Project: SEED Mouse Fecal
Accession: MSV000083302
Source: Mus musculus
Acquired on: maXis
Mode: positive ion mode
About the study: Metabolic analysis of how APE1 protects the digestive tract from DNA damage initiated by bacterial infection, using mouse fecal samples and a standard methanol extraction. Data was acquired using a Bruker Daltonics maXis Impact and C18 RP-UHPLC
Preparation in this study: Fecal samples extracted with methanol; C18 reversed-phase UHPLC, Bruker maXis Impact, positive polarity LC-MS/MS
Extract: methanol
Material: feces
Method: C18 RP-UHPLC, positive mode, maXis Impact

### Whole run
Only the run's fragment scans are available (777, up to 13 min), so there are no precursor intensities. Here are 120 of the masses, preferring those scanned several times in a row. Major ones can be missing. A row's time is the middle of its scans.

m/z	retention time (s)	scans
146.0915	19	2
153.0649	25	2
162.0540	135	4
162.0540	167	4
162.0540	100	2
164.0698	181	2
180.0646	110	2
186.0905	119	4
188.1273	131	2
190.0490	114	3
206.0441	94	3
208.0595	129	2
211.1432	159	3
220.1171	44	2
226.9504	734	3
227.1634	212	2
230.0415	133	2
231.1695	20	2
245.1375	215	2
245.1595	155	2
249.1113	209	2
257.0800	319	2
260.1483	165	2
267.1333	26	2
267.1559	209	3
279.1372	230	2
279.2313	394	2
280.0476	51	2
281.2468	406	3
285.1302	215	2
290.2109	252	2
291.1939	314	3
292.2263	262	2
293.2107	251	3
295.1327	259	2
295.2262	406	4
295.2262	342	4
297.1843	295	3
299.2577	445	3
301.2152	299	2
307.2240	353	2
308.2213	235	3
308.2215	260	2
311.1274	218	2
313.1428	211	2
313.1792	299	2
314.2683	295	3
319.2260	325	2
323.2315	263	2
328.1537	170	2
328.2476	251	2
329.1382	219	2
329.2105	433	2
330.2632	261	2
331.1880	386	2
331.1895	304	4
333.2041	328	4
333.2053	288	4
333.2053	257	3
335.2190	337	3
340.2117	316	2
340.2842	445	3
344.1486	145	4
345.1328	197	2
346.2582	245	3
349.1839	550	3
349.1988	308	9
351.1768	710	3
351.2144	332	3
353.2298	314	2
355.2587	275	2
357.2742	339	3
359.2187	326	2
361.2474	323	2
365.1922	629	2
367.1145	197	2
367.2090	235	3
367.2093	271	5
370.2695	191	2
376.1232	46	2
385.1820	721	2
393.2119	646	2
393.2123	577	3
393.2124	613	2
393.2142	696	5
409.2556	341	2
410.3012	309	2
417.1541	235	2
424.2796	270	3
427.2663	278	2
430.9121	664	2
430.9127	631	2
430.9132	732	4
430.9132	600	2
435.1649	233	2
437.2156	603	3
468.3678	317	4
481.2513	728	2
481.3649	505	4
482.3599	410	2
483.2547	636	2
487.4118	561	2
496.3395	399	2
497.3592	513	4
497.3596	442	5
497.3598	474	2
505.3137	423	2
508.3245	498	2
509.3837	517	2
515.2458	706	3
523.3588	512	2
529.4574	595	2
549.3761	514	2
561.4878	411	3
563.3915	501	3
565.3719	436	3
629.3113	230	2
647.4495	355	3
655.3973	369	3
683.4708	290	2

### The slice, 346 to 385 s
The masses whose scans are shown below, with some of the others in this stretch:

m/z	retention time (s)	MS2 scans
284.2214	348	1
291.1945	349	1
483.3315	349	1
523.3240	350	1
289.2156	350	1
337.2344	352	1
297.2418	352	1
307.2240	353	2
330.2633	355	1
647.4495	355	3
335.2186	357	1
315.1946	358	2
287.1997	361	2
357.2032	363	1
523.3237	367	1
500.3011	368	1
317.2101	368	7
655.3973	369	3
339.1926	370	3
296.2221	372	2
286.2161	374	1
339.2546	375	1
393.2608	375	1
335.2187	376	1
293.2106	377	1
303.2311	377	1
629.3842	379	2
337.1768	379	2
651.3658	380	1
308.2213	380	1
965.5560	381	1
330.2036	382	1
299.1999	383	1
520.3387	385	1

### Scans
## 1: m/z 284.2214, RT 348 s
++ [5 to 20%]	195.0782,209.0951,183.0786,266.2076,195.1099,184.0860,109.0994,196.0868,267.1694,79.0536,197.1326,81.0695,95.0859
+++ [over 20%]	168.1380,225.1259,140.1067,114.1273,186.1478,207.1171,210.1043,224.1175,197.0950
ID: Likely formula C16H29NO3 ([M+H]+, ion C16H30NO3+). Some main peaks are unassigned, so the spectrum may be mixed.

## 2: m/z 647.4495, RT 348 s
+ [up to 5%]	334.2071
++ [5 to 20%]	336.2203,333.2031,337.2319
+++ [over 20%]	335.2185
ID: Best ion formula, uncertain: C36H64NaO8+. Confidence 0.80.
Peak assignments:
- 337.2319 C18H34NaO4+

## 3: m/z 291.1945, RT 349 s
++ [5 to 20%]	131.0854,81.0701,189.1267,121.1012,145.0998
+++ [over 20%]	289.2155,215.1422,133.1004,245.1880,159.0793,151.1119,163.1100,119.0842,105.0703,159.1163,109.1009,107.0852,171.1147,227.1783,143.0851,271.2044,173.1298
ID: Composition C18H27O3+; not identified further. Confidence 1.00.
Peak assignments:
- 245.1880 C17H25O+
- 227.1783 C17H23+
- 215.1422 C15H19O+
- 189.1267 C13H17O+
- 163.1100 C11H15O+
- 159.1163 C12H15+
- 159.0793 C11H11O+
- 151.1119 C10H15O+
- 145.0998 C11H13+
- 143.0851 C11H11+
- 131.0854 C10H11+
- 121.1012 C9H13+
- 119.0842 C9H11+
- 109.1009 C8H13+
- 107.0852 C8H11+
- 105.0703 C8H9+
- 81.0701 C6H9+

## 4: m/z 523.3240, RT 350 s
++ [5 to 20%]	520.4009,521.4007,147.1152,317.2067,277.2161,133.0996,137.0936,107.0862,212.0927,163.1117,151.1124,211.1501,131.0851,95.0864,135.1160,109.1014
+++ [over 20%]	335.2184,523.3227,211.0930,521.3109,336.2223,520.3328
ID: By mass alone: 135.1160 C10H15+, 131.0851 C10H11+.

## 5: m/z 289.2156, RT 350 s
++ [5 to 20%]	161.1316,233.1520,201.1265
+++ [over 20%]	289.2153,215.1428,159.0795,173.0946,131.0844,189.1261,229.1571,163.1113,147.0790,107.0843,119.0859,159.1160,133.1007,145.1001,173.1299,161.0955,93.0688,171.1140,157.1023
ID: Composition C19H29O2+; not identified further. Confidence 1.00.
Peak assignments:
- 289.2153 C19H29O2+ precursor
- 233.1520 C15H21O2+
- 229.1571 C16H21O+
- 215.1428 C15H19O+
- 201.1265 C14H17O+
- 189.1261 C13H17O+
- 173.0946 C12H13O+
- 163.1113 C11H15O+
- 161.1316 C12H17+
- 161.0955 C11H13O+
- 159.1160 C12H15+
- 159.0795 C11H11O+
- 147.0790 C10H11O+
- 145.1001 C11H13+
- 131.0844 C10H11+
- 107.0843 C8H11+
- 93.0688 C7H9+

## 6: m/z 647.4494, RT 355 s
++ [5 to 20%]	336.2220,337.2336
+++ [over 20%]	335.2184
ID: Composition C36H64NaO8+; not identified further. Confidence 0.98.
Peak assignments:
- 337.2336 C18H34NaO4+

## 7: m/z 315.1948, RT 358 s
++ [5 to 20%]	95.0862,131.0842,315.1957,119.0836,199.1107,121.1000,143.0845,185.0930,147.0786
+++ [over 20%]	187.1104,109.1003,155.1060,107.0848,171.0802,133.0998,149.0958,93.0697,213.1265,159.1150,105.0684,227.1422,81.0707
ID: [M+H]+ of C20H26O3; best candidate, uncertain: CC(C)c1ccc2c(c1)C(=O)CC1C(C)(C(=O)O)CCCC21C. Confidence 0.55.
Peak assignments:
- 315.1957 C20H27O3+ precursor
- 227.1422 C16H19O+
- 213.1265 C15H17O+
- 199.1107 C14H15O+
- 187.1104 C13H15O+
- 171.0802 C12H11O+
- 159.1150 C12H15+
- 155.1060 C9H15O2+
- 149.0958 C10H13O+
- 143.0845 C11H11+
- 131.0842 C10H11+
- 121.1000 C9H13+
- 109.1003 C8H13+
- 107.0848 C8H11+
- 105.0684 C8H9+
- 93.0697 C7H9+
Ranked candidates for C20H26O3 [M+H]+:
- CC(C)c1ccc2c(c1)C(=O)CC1C(C)(C(=O)O)CCCC21C (0.55)
- CC(C)c1ccc2c(c1)C(=O)CC1C(C)(OC=O)CCCC21C (0.15)
- CC(C)c1ccc2c(c1)CC(=O)C1C(C)(C(=O)O)CCCC21C (0.10)
- CC(C)c1ccc2c(c1)C(=O)CC1(C)C(C(=O)O)CCCC21C (0.04)
- Triptinin B, CC1=C(C(=O)O)CCC2(C)c3ccc(C(C)C)c(O)c3CCC12 (0.04)
- none of these (0.12)

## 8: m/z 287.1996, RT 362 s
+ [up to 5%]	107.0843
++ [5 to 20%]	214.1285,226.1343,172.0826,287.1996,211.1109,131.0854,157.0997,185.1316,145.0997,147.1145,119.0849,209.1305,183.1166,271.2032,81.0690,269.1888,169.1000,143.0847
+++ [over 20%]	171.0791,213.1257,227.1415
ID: Composition C19H27O2+; not identified further. Confidence 1.00.
Peak assignments:
- 287.1996 C19H27O2+ precursor
- 269.1888 C19H25O+
- 227.1415 C16H19O+
- 226.1343 C16H18O+•
- 213.1257 C15H17O+
- 209.1305 C16H17+
- 185.1316 C14H17+
- 183.1166 C14H15+
- 171.0791 C12H11O+
- 169.1000 C13H13+
- 157.0997 C12H13+
- 145.0997 C11H13+
- 143.0847 C11H11+
- 131.0854 C10H11+
- 119.0849 C9H11+
- 107.0843 C8H11+
- 81.0690 C6H9+

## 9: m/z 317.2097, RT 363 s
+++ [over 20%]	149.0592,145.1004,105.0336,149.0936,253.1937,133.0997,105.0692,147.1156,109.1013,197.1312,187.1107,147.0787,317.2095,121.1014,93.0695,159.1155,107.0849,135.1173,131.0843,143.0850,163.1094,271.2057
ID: Likely formula C20H28O3 ([M+H]+, ion C20H29O3+). Confidence 0.85.
Peak assignments:
- 317.2095 C20H29O3+ precursor
- 253.1937 C19H25+
- 197.1312 C15H17+
- 187.1107 C13H15O+
- 159.1155 C12H15+
- 149.0592 C9H9O2+
- 147.1156 C11H15+
- 147.0787 C10H11O+
- 145.1004 C11H13+
- 143.0850 C11H11+
- 131.0843 C10H11+
- 121.1014 C9H13+
- 109.1013 C8H13+
- 107.0849 C8H11+
- 105.0692 C8H9+
- 105.0336 C7H5O+
- 93.0695 C7H9+
Ranked candidates for C20H28O3 [M+H]+:
- CC(C)(O)c1ccc2c(c1)CCC1C(C)(C(=O)O)CCCC21C (0.48)
- C=CC1(C)CC2CCC3C(C)(C(=O)O)CCCC3(C)C2=CC1=O (0.07)
- none of these (0.45)

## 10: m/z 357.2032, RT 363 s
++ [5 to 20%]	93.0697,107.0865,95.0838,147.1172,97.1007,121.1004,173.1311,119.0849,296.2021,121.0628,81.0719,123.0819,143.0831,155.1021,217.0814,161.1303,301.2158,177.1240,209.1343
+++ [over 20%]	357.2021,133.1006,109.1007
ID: Best ion formula, uncertain: C20H30NaO4+. Confidence 0.66.
Peak assignments:
- 357.2021 C20H30NaO4+ precursor
- 217.0814 C11H14NaO3+
- 177.1240 C10H18NaO+
- 173.1311 C13H17+
- 121.1004 C9H13+
- 119.0849 C9H11+
- 109.1007 C8H13+
- 97.1007 C7H13+
- 93.0697 C7H9+

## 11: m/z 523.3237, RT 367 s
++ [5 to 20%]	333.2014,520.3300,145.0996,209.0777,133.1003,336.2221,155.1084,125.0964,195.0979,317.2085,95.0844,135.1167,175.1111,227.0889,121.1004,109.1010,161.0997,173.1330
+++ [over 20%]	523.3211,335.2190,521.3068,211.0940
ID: Best ion formula, uncertain: C27H48NaO8+. This scan alone may not settle the call. Confidence 0.62.
Peak assignments:
- 523.3211 C27H48NaO8+ precursor
- 333.2014 C18H30NaO4+
- 317.2085 C18H30NaO3+
- 209.0777 C9H14NaO4+
- 195.0979 C9H16NaO3+
- 175.1111 C12H15O+
- 145.0996 C11H13+
- 135.1167 C10H15+
- 121.1004 C9H13+
- 109.1010 C8H13+
- 95.0844 C7H11+

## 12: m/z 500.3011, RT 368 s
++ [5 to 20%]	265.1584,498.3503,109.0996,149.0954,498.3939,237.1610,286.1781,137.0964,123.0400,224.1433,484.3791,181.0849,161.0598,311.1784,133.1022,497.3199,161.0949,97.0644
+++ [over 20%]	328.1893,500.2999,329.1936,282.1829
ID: By mass alone: 149.0954 C10H13O+, 97.0644 C6H9O+.

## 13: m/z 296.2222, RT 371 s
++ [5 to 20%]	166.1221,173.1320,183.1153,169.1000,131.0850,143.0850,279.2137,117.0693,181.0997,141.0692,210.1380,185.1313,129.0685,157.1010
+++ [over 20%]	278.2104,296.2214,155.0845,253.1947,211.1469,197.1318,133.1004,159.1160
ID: Mass differences fit H2O to 278.2104. By mass alone: 166.1221 C10H16NO+.

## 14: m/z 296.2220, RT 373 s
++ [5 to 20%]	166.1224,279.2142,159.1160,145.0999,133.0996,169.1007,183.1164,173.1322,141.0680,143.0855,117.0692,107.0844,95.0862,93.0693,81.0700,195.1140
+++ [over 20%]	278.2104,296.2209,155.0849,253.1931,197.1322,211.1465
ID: Mass differences fit H2O to 278.2104. By mass alone: 166.1224 C10H16NO+, 107.0844 C8H11+, 93.0693 C7H9+, 81.0700 C6H9+.

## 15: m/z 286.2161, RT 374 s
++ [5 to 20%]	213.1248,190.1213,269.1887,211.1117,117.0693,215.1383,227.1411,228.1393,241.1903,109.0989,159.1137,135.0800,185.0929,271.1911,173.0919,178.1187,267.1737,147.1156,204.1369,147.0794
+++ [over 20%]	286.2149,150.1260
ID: Mass differences fit NH3 to 269.1887, C3H9N to 227.1411. By mass alone: 147.1156 C11H15+, 135.0800 C9H11O+, 117.0693 C9H9+.

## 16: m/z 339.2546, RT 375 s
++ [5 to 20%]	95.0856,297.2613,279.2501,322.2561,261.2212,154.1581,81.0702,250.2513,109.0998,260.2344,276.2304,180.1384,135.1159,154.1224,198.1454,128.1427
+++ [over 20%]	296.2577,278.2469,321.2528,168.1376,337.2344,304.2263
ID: By mass alone: 154.1581 C10H20N+, 135.1159 C10H15+, 128.1427 C8H18N+, 95.0856 C7H11+, 81.0702 C6H9+.

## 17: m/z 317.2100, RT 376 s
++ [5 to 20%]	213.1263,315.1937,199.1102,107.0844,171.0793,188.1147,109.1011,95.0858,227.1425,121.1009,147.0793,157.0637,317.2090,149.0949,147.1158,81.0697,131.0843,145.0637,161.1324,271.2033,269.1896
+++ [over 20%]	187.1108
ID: Likely formula C20H28O3 ([M+H]+, ion C20H29O3+). This scan alone may not settle the call. Confidence 0.85.
Peak assignments:
- 317.2090 C20H29O3+ precursor
- 271.2033 C19H27O+
- 269.1896 C19H25O+
- 227.1425 C16H19O+
- 213.1263 C15H17O+
- 199.1102 C14H15O+
- 187.1108 C13H15O+
- 171.0793 C12H11O+
- 161.1324 C12H17+
- 157.0637 C11H9O+
- 149.0949 C10H13O+
- 147.1158 C11H15+
- 147.0793 C10H11O+
- 145.0637 C10H9O+
- 131.0843 C10H11+
- 121.1009 C9H13+
- 109.1011 C8H13+
- 107.0844 C8H11+
- 95.0858 C7H11+
- 81.0697 C6H9+
Ranked candidates for C20H28O3 [M+H]+:
- CC(C)c1ccc2c(c1)C(O)CC1C(C)(C(=O)O)CCCC21C (0.15)
- CC(C)c1ccc2c(c1)C(=O)CC1C2(C)CCC(O)C1(C)CO (0.11)
- 12-Hydroxydehydroabietic Acid, CC(C)c1cc2c(cc1O)C1(C)CCCC(C)(C(=O)O)C1CC2 (0.06)
- 4beta-Carboxy-19-nortotarol, CC(C)c1c(O)ccc2c1CCC1C(C)(C(=O)O)CCCC21C (0.05)
- Majusanic acid E, CC(CO)c1ccc2c(c1)CCC1C(C)(C(=O)O)CCCC21C (0.03)
- none of these (0.60)

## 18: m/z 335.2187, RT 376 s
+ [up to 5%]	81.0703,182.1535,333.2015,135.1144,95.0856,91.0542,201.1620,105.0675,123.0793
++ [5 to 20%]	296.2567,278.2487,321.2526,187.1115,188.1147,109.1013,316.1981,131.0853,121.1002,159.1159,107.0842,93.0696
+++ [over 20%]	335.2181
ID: Best ion formula, uncertain: C20H31O4+. The call may need more than this one scan.

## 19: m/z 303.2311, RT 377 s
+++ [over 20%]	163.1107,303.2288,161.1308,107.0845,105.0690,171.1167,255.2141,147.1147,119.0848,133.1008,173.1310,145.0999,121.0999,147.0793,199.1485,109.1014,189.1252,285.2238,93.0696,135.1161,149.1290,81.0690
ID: Composition C20H31O2+; not identified further. Confidence 1.00.
Peak assignments:
- 303.2288 C20H31O2+ precursor
- 173.1310 C13H17+
- 171.1167 C13H15+
- 163.1107 C11H15O+
- 161.1308 C12H17+
- 147.0793 C10H11O+
- 145.0999 C11H13+
- 135.1161 C10H15+
- 121.0999 C9H13+
- 119.0848 C9H11+
- 109.1014 C8H13+
- 107.0845 C8H11+
- 105.0690 C8H9+
- 93.0696 C7H9+
- 81.0690 C6H9+

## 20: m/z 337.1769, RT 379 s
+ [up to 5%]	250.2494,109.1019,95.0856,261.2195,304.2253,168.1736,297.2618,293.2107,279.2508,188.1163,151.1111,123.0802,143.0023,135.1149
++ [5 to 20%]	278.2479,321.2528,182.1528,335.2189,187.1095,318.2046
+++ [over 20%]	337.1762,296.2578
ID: Best ion formula, uncertain: C20H26NaO3+. Another ion of the same compound would help confirm this.

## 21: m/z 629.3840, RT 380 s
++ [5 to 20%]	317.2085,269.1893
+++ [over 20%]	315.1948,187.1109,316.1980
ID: Composition C40H53O6+; not identified further. Confidence 0.96. Class: Prenol lipids.
Peak assignments:
- 317.2085 C20H29O3+
- 315.1948 C20H27O3+
- 269.1893 C19H25O+
- 187.1109 C13H15O+

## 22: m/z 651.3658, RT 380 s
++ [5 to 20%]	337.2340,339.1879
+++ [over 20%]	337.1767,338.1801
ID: Composition C40H52NaO6+; not identified further. Confidence 0.98. Class: Prenol lipids.

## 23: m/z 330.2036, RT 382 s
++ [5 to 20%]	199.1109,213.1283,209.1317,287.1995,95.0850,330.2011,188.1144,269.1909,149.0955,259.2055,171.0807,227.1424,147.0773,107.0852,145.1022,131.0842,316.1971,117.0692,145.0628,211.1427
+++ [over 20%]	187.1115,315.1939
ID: Likely formula C18H29NO3 ([M+Na]+, ion C18H29NNaO3+). Another ion of the same compound would help confirm this. Confidence 0.92.
Peak assignments:
- 330.2011 C18H29NNaO3+ precursor
- 227.1424 C16H19O+
- 209.1317 C16H17+
- 187.1115 C13H15O+
- 149.0955 C10H13O+
- 147.0773 C8H12NaO+
- 131.0842 C10H11+
- 117.0692 C9H9+
- 107.0852 C8H11+
- 95.0850 C7H11+

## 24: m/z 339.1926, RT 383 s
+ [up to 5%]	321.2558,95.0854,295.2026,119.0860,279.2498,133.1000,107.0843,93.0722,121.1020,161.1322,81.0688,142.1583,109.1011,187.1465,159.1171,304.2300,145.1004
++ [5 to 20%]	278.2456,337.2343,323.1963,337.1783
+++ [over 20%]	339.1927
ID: This mass peaks at the same time as that of scan 9, and the two masses fit one molecule, C20H28O3, as [M+H]+ there and [M+Na]+ here. That would make the ion C20H28NaO3+.

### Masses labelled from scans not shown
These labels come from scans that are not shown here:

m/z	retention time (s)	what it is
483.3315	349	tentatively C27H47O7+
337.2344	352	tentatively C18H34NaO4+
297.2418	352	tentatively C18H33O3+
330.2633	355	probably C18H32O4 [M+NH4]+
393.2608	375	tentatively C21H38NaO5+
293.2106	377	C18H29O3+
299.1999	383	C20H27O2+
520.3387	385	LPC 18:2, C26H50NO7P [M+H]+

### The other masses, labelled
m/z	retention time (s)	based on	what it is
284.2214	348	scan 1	probably C16H29NO3 [M+H]+ (the spectrum may be mixed)
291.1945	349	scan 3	C18H27O3+
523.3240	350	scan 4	unassigned
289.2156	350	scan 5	C19H29O2+
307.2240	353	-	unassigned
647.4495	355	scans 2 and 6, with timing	probably [2M+Na]+ of the molecule that gives 330.2633 (C18H32O4)
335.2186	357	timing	probably [M+Na]+ of the molecule that gives 330.2633 (C18H32O4)
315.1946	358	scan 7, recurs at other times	tentatively CC(C)c1ccc2c(c1)C(=O)CC1C(C)(C(=O)O)CCCC21C, C20H26O3 [M+H]+ (perhaps background, or a peak's tail)
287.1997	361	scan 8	C19H27O2+
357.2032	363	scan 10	tentatively C20H30NaO4+
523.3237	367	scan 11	tentatively C27H48NaO8+
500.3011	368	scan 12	unassigned
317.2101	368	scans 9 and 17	probably C20H28O3 [M+H]+
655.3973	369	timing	probably [2M+Na]+ of the molecule that gives 317.2101 (C20H28O3)
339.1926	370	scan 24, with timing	probably [M+Na]+ of the molecule that gives 317.2101 (C20H28O3)
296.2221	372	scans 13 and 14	unassigned
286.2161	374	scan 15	unassigned
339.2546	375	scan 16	unassigned
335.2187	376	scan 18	tentatively C20H31O4+
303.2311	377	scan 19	C20H31O2+
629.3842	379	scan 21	C40H53O6+
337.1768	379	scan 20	tentatively C20H26NaO3+
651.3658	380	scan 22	C40H52NaO6+
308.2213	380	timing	probably [M+H]+ of the molecule that gives 330.2036 (C18H29NO3)
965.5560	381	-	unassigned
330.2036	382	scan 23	probably C18H29NO3 [M+Na]+

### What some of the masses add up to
- At 355 s, 3 masses probably come from one molecule, C18H32O4: 330.2633 [M+NH4]+, 335.2186 [M+Na]+ and 647.4495 [2M+Na]+.
- At 368 s, 3 masses probably come from one molecule, C20H28O3: 317.2101 [M+H]+, 339.1926 [M+Na]+ and 655.3973 [2M+Na]+.
- At 382 s, 2 masses probably come from one molecule, C18H29NO3: 330.2036 [M+Na]+ and 308.2213 [M+H]+.